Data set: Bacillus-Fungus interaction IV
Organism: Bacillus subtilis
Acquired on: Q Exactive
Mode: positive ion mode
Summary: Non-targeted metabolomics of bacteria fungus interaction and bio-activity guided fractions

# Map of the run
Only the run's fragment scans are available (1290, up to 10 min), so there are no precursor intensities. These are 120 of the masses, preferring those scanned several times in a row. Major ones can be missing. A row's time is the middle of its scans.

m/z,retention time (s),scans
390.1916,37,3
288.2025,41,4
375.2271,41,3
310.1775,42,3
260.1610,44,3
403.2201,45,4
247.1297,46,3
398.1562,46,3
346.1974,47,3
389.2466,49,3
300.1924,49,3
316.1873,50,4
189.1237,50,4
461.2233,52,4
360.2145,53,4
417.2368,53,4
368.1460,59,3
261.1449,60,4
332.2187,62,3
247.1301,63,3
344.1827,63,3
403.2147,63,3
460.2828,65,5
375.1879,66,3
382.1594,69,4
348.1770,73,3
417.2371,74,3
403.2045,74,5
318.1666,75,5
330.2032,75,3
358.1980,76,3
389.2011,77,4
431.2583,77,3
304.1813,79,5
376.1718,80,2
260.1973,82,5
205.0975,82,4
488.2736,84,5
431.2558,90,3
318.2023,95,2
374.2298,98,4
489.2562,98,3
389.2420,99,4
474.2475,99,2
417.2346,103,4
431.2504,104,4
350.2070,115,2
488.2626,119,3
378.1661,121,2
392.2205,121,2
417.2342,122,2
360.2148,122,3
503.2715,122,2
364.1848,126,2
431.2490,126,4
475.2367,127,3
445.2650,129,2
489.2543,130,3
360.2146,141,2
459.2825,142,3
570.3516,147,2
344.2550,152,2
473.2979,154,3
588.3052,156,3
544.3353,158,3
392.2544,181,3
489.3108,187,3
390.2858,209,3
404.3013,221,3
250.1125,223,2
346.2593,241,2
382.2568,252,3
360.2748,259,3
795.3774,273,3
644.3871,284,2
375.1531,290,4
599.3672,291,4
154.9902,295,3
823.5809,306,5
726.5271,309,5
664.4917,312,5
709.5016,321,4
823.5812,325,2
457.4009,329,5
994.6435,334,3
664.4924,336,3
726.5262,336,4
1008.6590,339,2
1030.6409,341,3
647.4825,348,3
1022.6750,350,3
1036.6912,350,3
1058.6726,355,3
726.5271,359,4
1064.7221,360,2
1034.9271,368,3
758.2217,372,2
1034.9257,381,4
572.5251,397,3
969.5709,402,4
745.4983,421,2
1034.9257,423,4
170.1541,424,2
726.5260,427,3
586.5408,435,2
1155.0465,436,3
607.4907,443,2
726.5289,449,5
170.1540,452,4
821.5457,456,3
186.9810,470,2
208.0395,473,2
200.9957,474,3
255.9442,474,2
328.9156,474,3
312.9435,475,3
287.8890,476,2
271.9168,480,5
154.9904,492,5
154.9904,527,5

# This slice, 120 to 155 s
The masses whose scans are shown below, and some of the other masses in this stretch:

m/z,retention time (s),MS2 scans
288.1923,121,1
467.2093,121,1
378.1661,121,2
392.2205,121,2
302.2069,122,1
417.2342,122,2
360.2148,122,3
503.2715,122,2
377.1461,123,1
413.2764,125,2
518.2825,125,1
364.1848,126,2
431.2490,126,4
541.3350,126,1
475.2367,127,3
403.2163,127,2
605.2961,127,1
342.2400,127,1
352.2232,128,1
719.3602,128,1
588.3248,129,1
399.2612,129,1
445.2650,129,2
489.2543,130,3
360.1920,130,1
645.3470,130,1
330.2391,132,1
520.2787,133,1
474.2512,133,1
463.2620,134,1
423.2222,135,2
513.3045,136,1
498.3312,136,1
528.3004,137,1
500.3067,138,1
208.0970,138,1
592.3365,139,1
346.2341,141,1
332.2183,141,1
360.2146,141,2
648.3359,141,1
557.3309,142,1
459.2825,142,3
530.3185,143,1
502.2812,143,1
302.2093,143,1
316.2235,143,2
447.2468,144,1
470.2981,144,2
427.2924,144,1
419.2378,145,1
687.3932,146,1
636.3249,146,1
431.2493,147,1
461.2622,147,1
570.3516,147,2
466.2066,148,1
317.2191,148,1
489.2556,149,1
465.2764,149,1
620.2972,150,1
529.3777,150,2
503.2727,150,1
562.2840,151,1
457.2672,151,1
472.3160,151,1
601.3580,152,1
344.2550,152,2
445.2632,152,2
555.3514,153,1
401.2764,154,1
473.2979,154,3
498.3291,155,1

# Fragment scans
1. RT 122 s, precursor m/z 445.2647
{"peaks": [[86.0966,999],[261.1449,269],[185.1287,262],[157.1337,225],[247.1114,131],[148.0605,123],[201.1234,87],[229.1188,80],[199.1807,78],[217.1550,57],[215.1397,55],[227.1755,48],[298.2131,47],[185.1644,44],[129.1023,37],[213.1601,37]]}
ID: Ion C20H37N4O7+, likely [M+H]+ of C20H36N4O7; structure open.

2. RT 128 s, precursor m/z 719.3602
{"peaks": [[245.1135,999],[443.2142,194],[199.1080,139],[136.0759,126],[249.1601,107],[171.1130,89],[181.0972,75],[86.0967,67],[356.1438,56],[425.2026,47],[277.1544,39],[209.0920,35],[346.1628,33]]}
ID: Ion C34H51N6O11+, likely [M+H]+ of C34H50N6O11; structure open. Likely class: Polypeptides.

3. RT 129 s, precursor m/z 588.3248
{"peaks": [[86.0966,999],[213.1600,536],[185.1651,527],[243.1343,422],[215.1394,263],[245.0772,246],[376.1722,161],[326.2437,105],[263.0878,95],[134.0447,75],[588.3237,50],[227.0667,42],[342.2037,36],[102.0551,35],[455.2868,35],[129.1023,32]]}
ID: Fragment formulas: 245.0772 C9H13N2O6+, 243.1343 C11H19N2O4+, 215.1394 C10H19N2O3+, 213.1600 C11H21N2O2+, 185.1651 C10H21N2O+, 86.0966 C5H12N+. Ion C26H46N5O10+, likely [M+H]+ of C26H45N5O10; structure open. Likely class: Polypeptides.

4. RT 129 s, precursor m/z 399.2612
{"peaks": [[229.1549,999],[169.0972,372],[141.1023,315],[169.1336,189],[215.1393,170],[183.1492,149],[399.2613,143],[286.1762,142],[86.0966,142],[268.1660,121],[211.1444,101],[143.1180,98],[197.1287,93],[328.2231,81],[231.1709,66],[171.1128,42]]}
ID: Peaks explained: 229.1549 C11H21N2O3+, 169.0972 C8H13N2O2+, 141.1023 C7H13N2O+. Ion C19H35N4O5+, likely [M+H]+ of C19H34N4O5; structure open.

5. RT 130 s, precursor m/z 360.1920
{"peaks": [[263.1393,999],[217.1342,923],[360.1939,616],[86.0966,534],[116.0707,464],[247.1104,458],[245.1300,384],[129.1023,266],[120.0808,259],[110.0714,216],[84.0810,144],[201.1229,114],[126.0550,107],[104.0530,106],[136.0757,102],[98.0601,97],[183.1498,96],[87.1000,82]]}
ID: Ion C19H26N3O4+, likely [M+H]+ of C19H25N3O4; structure open. Likely class: Polypeptides.
Structure candidates for C19H25N3O4 [M+H]+, most likely first:
  Pro-Phe-Pro, O=C(NC(Cc1ccccc1)C(=O)N1CCCC1C(=O)O)C1CCCN1: 0.45
  something else: 0.55

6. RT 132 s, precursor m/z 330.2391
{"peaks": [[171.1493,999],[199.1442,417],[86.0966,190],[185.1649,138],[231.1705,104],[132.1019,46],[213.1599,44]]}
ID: Fragments: 231.1705 C11H23N2O3+, 199.1442 C10H19N2O2+, 185.1649 C10H21N2O+, 171.1493 C9H19N2O+, 132.1019 C6H14NO2+, 86.0966 C5H12N+. Ion C16H32N3O4+, likely [M+H]+ of C16H31N3O4; structure open.
Structure candidates for C16H31N3O4 [M+H]+, most likely first:
  Val-Val-Ile, CCC(C)C(NC(=O)C(NC(=O)C(N)C(C)C)C(C)C)C(=O)O: 0.25
  Val-Val-Leu, CC(C)CC(NC(=O)C(NC(=O)C(N)C(C)C)C(C)C)C(=O)O: 0.16
  something else: 0.59

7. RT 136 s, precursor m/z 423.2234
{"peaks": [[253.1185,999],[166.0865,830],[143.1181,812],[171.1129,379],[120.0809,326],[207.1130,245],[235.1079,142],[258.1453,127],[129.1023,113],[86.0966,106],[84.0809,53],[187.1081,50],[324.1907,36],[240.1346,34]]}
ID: Tentative composition C20H31N4O6+. A better scan would help confirm this.
Structure candidates for C20H30N4O6 [M+H]+, most likely first:
  CC(C)CC(NC(=O)CN)C(=O)NC(CO)C(=O)NC(Cc1ccccc1)C(=O)O (in silico): 0.08
  CCC(C)C(NC(=O)CN)C(=O)NC(CO)C(=O)NC(Cc1ccccc1)C(=O)O (in silico): 0.04
  something else: 0.88

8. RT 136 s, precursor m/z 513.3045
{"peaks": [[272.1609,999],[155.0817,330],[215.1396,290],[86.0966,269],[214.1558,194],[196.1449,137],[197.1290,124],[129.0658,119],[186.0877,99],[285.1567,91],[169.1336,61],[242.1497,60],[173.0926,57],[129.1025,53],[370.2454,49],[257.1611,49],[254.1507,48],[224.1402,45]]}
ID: Assigned ions: 272.1609 C12H22N3O4+, 215.1396 C10H19N2O3+, 155.0817 C7H11N2O2+, 86.0966 C5H12N+. Ion C23H41N6O7+, likely [M+H]+ of C23H40N6O7; structure open.

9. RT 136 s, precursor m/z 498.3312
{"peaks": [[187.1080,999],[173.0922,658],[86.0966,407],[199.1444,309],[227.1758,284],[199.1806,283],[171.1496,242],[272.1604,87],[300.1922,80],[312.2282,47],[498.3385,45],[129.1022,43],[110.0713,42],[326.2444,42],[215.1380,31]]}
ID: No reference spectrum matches. No formula scored well. By mass alone: 173.0922 C7H13N2O3+, 171.1496 C9H19N2O+, 86.0966 C5H12N+.

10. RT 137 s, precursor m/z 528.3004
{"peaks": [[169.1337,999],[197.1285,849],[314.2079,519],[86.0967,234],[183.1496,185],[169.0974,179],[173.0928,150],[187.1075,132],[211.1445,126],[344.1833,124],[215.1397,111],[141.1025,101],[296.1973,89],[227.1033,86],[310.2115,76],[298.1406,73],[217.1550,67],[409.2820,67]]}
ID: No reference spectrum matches. No formula scored well. By mass alone: 169.1337 C9H17N2O+, 169.0974 C8H13N2O2+, 141.1025 C7H13N2O+, 86.0967 C5H12N+.

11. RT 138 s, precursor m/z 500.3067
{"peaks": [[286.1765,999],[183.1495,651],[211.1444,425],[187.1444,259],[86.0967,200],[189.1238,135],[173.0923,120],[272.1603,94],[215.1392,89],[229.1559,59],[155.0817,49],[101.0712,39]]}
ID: Ion C23H42N5O7+, likely [M+H]+ of C23H41N5O7; structure open.

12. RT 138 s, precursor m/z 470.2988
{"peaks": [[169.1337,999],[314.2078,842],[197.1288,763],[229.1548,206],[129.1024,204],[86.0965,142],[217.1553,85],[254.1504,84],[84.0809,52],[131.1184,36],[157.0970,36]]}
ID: Tentative composition C22H40N5O6+.
Structure candidates for C22H39N5O6 [M+H]+, most likely first:
  CC(C)C(NC(=O)C(NC(=O)CNC(=O)C(NC(=O)C1CCCN1)C(C)C)C(C)C)C(=O)O: 0.18
  something else: 0.82

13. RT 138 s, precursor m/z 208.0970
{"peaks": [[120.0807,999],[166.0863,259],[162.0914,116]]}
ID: Fragment formulas: 166.0863 C9H12NO2+, 162.0914 C10H12NO+, 120.0807 C8H10N+. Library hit: N-acetylphenylalanine; C11H13NO3; [M+H]+; CC(=O)NC(Cc1ccccc1)C(=O)O.

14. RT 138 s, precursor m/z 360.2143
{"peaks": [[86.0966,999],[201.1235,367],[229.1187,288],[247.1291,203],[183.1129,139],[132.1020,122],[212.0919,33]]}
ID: Ion C16H30N3O6+, likely [M+H]+ of C16H29N3O6; structure open.
Structure candidates for C16H29N3O6 [M+H]+, most likely first:
  Ile-Asp-Ile, CCC(C)C(N)C(=O)NC(CC(=O)O)C(=O)NC(C(=O)O)C(C)CC: 0.13
  Leu-Asp-Ile, CCC(C)C(NC(=O)C(CC(=O)O)NC(=O)C(N)CC(C)C)C(=O)O: 0.08
  Ile-Asp-Leu, CCC(C)C(N)C(=O)NC(CC(=O)O)C(=O)NC(CC(C)C)C(=O)O: 0.06
  Leu-Asp-Leu, CC(C)CC(N)C(=O)NC(CC(=O)O)C(=O)NC(CC(C)C)C(=O)O: 0.06
  something else: 0.67

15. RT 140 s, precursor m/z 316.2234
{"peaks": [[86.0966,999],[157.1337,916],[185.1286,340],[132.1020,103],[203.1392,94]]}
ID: Assigned ions: 185.1286 C9H17N2O2+, 157.1337 C8H17N2O+, 132.1020 C6H14NO2+, 86.0966 C5H12N+. Ion C15H30N3O4+, likely [M+H]+ of C15H29N3O4; structure open.
Structure candidates for C15H29N3O4 [M+H]+, most likely first:
  Ala-Ile-Ile, CCC(C)C(NC(=O)C(NC(=O)C(C)N)C(C)CC)C(=O)O: 0.08
  Ala-Ile-Leu, CCC(C)C(NC(=O)C(C)N)C(=O)NC(CC(C)C)C(=O)O: 0.06
  Ala-Leu-Ile, CCC(C)C(NC(=O)C(CC(C)C)NC(=O)C(C)N)C(=O)O: 0.05
  Ala-Leu-Leu, CC(C)CC(NC(=O)C(CC(C)C)NC(=O)C(C)N)C(=O)O: 0.03
  something else: 0.78

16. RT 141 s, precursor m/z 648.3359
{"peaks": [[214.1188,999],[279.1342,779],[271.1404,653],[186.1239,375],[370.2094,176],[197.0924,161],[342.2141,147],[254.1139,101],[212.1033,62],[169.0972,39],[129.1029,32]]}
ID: Ion C30H46N7O9+, likely [M+H]+ of C30H45N7O9; structure open.
Structure candidates for C30H45N7O9 [M+H]+, most likely first:
  CC(C)C(NC(=O)C(N)CC(N)=O)C(=O)NCC(=O)NC(C(=O)N1CCCC1C(=O)NC(Cc1ccc(O)cc1)C(=O)O)C(C)C (in silico): 0.22
  something else: 0.78

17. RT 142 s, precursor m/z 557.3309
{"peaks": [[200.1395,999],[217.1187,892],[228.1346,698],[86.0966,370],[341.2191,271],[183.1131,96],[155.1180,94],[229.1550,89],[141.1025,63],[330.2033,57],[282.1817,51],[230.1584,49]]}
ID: Ion C25H45N6O8+, likely [M+H]+ of C25H44N6O8; structure open.

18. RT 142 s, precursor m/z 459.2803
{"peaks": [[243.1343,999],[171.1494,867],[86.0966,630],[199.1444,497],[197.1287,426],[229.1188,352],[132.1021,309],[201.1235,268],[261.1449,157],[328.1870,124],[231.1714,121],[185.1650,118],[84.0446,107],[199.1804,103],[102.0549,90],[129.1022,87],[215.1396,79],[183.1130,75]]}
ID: Ion C21H39N4O7+, likely [M+H]+ of C21H38N4O7; structure open. A better scan would help confirm this.

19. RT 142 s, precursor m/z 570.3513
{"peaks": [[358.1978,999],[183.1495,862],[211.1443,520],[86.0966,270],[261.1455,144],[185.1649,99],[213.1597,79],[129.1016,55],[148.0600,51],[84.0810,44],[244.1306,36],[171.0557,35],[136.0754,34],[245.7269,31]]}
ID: Tentative composition C27H48N5O8+. This spectrum alone may not be enough to confirm it.

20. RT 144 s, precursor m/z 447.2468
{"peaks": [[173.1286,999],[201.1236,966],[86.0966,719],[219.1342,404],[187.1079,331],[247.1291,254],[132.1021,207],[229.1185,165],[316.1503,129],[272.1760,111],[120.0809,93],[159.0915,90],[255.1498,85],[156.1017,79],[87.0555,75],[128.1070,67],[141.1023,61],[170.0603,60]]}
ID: Ion C19H35N4O8+, likely [M+H]+ of C19H34N4O8; structure open.

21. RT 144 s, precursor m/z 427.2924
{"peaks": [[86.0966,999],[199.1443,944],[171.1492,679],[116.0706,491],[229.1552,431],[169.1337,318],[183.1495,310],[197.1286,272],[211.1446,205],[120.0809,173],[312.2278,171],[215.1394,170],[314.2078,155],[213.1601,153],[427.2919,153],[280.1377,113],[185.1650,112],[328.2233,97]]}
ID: Ion C21H39N4O5+, likely [M+H]+ of C21H38N4O5; structure open.

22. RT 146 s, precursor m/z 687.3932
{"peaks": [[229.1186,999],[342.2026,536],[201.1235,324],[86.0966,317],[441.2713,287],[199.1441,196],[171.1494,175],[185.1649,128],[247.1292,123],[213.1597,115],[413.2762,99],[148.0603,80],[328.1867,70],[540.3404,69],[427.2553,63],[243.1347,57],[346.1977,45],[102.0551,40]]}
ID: Ion C31H55N6O11+, likely [M+H]+ of C31H54N6O11; structure open.

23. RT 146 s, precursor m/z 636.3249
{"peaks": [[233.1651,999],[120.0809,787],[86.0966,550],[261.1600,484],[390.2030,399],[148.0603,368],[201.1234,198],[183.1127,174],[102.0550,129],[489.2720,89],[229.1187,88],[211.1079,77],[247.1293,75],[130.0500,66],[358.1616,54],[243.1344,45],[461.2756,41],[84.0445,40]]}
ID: Ion C30H46N5O10+, likely [M+H]+ of C30H45N5O10; structure open.
Structure candidates for C30H45N5O10 [M+H]+, most likely first:
  CC(C)CC(NC(=O)C(N)Cc1ccccc1)C(=O)NC(CCC(=O)O)C(=O)NC(CCC(=O)O)C(=O)NC(C(=O)O)C(C)C: 0.11
  CC(C)CC(NC(=O)C(N)Cc1ccccc1)C(=O)NC(CCC(=O)O)C(=O)NC(C(=O)NC(CCC(=O)O)C(=O)O)C(C)C (in silico): 0.09
  CCC(C)C(NC(=O)C(N)Cc1ccccc1)C(=O)NC(CCC(=O)O)C(=O)NC(C(=O)NC(CCC(=O)O)C(=O)O)C(C)C (in silico): 0.05
  something else: 0.75

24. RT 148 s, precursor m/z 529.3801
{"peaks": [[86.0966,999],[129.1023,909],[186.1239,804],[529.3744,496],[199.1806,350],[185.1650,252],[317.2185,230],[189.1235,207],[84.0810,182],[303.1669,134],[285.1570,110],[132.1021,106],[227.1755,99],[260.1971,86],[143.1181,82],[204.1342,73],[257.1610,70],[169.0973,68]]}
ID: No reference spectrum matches. No formula scored well. By mass alone: 143.1181 C7H15N2O+, 132.1021 C6H14NO2+, 129.1023 C6H13N2O+, 86.0966 C5H12N+, 84.0810 C5H10N+.

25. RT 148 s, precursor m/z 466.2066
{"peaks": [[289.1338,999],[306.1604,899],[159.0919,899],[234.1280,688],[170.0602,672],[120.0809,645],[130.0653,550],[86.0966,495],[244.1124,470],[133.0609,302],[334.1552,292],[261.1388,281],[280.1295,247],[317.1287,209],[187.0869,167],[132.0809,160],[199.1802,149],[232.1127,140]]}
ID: Likely NC(=O)CC(NC(=O)C(Cc1ccccc1)NC(=O)C(N)Cc1c[nH]c2ccccc12)C(=O)O or a close isomer (C24H27N5O5, [M+H]+). Likely class: Polypeptides.

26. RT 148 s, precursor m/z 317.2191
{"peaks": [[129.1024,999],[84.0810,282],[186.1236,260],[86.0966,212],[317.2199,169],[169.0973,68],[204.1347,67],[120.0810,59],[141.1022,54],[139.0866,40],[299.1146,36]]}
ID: Ion C14H29N4O4+, likely [M+H]+ of C14H28N4O4; structure open.
Structure candidates for C14H28N4O4 [M+H]+, most likely first:
  Gly-Lys-Leu, CC(C)CC(NC(=O)C(CCCCN)NC(=O)CN)C(=O)O: 0.06
  Gly-Lys-Ile, CCC(C)C(NC(=O)C(CCCCN)NC(=O)CN)C(=O)O: 0.04
  something else: 0.90

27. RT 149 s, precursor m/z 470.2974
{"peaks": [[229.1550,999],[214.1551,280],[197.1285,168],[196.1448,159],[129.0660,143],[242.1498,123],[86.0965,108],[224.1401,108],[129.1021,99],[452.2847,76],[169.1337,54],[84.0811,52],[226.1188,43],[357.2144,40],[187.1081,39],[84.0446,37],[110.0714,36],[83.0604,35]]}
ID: Ion C22H40N5O6+, likely [M+H]+ of C22H39N5O6; structure open.

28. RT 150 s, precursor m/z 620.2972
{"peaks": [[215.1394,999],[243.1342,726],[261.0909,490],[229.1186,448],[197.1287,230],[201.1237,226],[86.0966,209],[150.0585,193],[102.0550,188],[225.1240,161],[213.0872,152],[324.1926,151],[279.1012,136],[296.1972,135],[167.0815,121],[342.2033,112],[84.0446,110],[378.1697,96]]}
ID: Ion C26H46N5O10S+, likely [M+H]+ of C26H45N5O10S; structure open.

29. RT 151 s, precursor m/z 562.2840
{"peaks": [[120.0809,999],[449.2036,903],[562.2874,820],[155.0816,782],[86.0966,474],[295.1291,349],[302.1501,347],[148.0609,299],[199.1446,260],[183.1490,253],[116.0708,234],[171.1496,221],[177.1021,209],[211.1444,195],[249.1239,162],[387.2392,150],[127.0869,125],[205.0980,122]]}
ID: Ion C27H40N5O8+, likely [M+H]+ of C27H39N5O8; structure open.
Structure candidates for C27H39N5O8 [M+H]+, most likely first:
  CC(C)CC(N)C(=O)N1CCCC1C(=O)NCC(=O)NC(Cc1ccccc1)C(=O)NC(CCC(=O)O)C(=O)O (in silico): 0.07
  CCC(C)C(N)C(=O)N1CCCC1C(=O)NCC(=O)NC(Cc1ccccc1)C(=O)NC(CCC(=O)O)C(=O)O (in silico): 0.04
  something else: 0.89

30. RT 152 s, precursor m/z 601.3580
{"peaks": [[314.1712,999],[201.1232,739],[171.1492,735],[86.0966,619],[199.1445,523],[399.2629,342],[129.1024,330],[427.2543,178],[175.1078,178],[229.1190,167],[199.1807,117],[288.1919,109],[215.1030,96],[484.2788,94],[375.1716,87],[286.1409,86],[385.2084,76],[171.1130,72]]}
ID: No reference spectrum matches. Formula candidates: C27H49N6O9+, score 0.29. By mass alone: 171.1130 C8H15N2O2+, 129.1024 C6H13N2O+, 86.0966 C5H12N+.

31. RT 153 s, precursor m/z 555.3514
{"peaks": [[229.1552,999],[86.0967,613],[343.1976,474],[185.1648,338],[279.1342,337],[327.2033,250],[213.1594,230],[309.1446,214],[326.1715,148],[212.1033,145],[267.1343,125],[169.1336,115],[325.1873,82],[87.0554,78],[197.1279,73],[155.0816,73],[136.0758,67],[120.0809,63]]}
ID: Ion C26H47N6O7+, likely [M+H]+ of C26H46N6O7; structure open.

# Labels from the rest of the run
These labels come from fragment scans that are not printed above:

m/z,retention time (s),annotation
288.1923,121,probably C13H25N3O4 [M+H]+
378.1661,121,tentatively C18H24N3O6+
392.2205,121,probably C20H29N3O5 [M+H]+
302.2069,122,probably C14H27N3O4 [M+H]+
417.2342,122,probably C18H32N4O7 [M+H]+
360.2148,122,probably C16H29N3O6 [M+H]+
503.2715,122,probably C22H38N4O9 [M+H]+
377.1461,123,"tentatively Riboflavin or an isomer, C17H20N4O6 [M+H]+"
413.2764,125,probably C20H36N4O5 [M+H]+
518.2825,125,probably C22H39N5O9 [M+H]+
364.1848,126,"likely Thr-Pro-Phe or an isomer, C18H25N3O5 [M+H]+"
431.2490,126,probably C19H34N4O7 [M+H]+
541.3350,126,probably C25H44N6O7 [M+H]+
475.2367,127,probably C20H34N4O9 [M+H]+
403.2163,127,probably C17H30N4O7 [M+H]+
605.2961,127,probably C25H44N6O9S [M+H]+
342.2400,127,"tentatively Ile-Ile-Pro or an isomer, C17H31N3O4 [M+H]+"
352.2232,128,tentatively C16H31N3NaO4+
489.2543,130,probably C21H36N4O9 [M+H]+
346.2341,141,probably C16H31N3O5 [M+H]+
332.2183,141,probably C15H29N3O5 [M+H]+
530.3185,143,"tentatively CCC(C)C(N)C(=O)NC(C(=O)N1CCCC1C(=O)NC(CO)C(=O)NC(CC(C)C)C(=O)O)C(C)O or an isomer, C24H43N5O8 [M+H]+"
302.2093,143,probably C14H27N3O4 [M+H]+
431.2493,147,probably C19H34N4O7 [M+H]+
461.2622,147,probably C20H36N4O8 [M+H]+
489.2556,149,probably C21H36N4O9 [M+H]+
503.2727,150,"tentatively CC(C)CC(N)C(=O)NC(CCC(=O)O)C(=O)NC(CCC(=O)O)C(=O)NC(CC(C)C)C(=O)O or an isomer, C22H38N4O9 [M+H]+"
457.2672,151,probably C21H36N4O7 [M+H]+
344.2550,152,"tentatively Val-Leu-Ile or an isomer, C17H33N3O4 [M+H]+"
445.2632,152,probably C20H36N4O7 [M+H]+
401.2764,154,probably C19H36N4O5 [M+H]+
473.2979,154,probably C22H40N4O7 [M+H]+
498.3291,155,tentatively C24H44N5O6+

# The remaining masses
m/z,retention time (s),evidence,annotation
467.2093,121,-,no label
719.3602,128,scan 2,probably C34H50N6O11 [M+H]+
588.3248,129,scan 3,probably C26H45N5O10 [M+H]+
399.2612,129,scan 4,probably C19H34N4O5 [M+H]+
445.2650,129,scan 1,probably C20H36N4O7 [M+H]+
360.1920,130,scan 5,probably C19H25N3O4 [M+H]+
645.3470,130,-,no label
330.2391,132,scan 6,probably C16H31N3O4 [M+H]+
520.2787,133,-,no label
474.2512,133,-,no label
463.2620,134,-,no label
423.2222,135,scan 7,tentatively C20H31N4O6+
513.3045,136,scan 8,probably C23H40N6O7 [M+H]+
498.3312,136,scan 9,no label
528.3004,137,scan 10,no label
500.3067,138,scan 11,probably C23H41N5O7 [M+H]+
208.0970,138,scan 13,"putatively N-acetylphenylalanine, C11H13NO3 [M+H]+"
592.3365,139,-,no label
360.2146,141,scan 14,probably C16H29N3O6 [M+H]+
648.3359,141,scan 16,probably C30H45N7O9 [M+H]+
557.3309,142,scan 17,probably C25H44N6O8 [M+H]+
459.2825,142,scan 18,probably C21H38N4O7 [M+H]+
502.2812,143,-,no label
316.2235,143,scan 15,probably C15H29N3O4 [M+H]+
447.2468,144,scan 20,probably C19H34N4O8 [M+H]+
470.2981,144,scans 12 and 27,probably C22H39N5O6 [M+H]+
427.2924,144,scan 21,probably C21H38N4O5 [M+H]+
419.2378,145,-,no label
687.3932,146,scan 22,probably C31H54N6O11 [M+H]+
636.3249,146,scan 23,probably C30H45N5O10 [M+H]+
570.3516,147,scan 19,tentatively C27H48N5O8+
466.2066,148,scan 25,"likely NC(=O)CC(NC(=O)C(Cc1ccccc1)NC(=O)C(N)Cc1c[nH]c2ccccc12)C(=O)O or an isomer, C24H27N5O5 [M+H]+"
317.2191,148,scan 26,probably C14H28N4O4 [M+H]+
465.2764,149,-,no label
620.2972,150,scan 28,probably C26H45N5O10S [M+H]+
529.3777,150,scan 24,no label
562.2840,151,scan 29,probably C27H39N5O8 [M+H]+
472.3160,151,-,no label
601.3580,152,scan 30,no label
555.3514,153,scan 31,probably C26H46N6O7 [M+H]+